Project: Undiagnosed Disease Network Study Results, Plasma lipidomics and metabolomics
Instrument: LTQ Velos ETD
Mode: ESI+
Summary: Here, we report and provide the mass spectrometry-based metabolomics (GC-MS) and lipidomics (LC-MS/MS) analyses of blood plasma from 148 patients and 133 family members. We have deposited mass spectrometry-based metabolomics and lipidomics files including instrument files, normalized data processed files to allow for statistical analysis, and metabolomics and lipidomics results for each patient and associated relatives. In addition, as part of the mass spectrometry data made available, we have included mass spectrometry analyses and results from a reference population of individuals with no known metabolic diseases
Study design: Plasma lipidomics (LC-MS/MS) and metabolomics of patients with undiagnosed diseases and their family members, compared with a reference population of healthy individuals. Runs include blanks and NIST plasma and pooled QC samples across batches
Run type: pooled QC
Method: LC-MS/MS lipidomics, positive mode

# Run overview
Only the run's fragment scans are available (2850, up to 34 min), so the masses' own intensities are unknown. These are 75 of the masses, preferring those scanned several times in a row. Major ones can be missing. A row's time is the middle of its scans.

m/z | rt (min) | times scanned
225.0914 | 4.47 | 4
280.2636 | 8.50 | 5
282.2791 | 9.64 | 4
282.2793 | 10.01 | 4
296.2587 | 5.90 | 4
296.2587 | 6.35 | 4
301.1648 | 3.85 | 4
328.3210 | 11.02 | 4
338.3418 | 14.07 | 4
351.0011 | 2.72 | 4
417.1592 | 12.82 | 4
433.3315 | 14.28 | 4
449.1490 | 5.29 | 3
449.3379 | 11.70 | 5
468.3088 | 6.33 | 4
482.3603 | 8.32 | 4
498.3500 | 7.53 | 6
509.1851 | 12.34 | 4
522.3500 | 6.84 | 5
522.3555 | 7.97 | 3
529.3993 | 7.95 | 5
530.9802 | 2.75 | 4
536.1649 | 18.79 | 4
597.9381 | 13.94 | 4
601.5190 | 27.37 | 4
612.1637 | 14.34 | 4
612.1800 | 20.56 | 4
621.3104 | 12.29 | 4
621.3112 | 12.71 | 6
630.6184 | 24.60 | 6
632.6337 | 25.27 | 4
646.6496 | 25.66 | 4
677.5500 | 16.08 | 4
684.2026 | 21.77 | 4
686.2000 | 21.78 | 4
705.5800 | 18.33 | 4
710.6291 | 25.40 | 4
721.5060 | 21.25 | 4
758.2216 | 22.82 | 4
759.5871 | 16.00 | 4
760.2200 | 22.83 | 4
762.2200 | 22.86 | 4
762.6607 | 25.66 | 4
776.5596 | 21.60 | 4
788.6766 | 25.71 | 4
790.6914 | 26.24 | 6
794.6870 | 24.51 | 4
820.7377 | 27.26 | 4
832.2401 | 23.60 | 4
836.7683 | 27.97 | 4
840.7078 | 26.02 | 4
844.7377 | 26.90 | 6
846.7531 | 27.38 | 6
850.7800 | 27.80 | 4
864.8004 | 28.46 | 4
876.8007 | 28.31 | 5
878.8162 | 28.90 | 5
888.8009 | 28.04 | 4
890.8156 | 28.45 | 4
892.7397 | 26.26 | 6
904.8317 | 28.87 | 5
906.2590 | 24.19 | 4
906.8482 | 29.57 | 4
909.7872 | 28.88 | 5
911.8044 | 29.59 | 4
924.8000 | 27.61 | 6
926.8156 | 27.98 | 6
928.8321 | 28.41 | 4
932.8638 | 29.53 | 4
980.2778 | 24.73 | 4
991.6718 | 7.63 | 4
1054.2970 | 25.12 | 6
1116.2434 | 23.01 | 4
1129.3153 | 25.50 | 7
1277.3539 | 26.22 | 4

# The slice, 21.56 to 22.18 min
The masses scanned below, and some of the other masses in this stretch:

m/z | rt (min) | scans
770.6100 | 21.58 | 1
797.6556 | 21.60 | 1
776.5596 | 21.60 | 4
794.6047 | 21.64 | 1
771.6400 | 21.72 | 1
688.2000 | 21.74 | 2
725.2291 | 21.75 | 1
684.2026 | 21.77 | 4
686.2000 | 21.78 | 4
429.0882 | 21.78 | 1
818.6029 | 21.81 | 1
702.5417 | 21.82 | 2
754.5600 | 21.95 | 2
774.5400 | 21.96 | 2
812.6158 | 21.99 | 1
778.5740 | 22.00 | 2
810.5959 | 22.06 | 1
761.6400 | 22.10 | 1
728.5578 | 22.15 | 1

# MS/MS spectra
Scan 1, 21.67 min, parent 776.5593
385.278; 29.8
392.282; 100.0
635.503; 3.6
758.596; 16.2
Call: Best ion formula, uncertain: C45H79NO7P+. (p = 0.78)

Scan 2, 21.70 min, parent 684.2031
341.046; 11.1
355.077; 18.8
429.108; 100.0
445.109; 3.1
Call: Likely siloxane background ion. This scan alone may not settle the call. (p = 0.93)

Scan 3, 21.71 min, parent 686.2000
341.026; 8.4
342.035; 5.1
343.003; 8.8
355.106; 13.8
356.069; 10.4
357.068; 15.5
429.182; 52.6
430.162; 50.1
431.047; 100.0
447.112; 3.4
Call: Likely siloxane background ion. This scan alone may not settle the call. (p = 0.93)

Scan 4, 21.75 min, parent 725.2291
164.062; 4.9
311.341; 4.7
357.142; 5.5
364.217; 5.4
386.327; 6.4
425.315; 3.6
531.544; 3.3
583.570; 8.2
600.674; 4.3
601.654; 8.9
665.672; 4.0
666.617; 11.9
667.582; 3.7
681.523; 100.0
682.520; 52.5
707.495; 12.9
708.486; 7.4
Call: Best ion formula, uncertain: C33H41O18+. This scan alone may not settle the call. Some main peaks are unassigned, so the spectrum may be mixed.

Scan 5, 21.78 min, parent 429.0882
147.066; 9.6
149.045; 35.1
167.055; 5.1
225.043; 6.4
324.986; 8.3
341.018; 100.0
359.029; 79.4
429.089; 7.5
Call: Likely siloxane background ion. (p = 0.95)

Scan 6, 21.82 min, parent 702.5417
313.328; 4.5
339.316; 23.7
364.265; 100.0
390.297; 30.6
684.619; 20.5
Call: The ion is C39H77NO7P+. This scan alone may not settle the call. (p = 0.94)

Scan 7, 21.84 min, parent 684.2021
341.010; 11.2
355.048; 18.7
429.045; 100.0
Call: Likely siloxane background ion. This scan alone may not settle the call. (p = 0.93)

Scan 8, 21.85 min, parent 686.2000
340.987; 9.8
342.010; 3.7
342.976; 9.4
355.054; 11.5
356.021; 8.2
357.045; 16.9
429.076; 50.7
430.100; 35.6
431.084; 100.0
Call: Likely siloxane background ion. This scan alone may not settle the call. (p = 0.93)

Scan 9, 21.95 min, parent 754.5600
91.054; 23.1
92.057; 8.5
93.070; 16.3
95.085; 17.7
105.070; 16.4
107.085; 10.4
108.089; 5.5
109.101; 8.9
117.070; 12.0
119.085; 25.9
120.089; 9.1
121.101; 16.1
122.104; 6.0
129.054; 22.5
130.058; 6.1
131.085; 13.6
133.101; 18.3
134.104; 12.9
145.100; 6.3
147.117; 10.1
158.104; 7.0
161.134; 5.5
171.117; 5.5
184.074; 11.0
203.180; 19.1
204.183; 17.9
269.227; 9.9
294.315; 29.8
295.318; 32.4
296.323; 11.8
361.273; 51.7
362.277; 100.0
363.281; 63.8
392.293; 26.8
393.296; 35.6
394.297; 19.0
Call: Small ions: 133.101 C10H13+, 119.085 C9H11+, 105.070 C8H9+, 95.085 C7H11+, 91.054 C7H7+. Commonly read as 91.054 (benzyl or tropylium), though other structures fit.

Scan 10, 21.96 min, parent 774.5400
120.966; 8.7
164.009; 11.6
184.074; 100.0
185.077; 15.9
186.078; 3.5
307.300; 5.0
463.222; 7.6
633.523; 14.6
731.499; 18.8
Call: Mass differences fit C2H8NO4P to 633.523. Best ion formula, uncertain: C45H77NO7P+. This scan alone may not settle the call. (p = 0.67)

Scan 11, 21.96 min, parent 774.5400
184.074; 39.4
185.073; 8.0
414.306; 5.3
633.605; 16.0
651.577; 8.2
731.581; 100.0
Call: Best ion formula, uncertain: C45H77NO7P+. This scan alone may not settle the call. Some main peaks are unassigned, so the spectrum may be mixed.

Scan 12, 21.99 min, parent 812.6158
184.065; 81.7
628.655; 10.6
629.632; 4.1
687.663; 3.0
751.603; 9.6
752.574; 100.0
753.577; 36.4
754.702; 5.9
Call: Best ion formula, uncertain: C46H87NO8P+. (p = 0.85)

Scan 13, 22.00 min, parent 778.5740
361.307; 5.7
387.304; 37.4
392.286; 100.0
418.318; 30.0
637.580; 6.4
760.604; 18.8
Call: Best ion formula, uncertain: C45H81NO7P+. This scan alone may not settle the call.

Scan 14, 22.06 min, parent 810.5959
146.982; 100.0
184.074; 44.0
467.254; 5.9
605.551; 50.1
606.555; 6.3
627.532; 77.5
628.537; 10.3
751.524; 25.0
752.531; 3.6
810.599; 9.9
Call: Mass differences fit C3H9N to 751.524. Best ion formula, uncertain: C44H86NNaO8P+. This scan alone may not settle the call. (p = 0.90)

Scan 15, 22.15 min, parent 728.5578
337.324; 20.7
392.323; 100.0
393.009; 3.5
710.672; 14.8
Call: The ion is C41H79NO7P+. This scan alone may not settle the call.

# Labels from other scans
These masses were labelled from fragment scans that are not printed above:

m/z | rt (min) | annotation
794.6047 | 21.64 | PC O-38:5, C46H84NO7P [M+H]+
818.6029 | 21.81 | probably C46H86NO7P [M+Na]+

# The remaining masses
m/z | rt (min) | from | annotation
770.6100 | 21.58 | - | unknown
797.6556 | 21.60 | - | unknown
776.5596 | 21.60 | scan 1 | tentatively C45H79NO7P+
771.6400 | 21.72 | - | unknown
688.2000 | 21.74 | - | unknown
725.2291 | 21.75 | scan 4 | tentatively C33H41O18+ (the spectrum may be mixed)
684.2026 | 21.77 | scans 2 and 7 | probably a siloxane background ion
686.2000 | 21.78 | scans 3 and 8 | probably a siloxane background ion
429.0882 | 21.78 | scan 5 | probably a siloxane background ion
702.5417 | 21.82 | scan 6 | probably C39H77NO7P+
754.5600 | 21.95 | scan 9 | unknown
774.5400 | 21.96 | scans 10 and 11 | tentatively C45H77NO7P+
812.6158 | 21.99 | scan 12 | tentatively C46H87NO8P+
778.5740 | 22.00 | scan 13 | tentatively C45H81NO7P+
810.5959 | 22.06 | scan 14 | tentatively C44H86NNaO8P+
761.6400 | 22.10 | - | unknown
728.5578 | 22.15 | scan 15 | probably C41H79NO7P+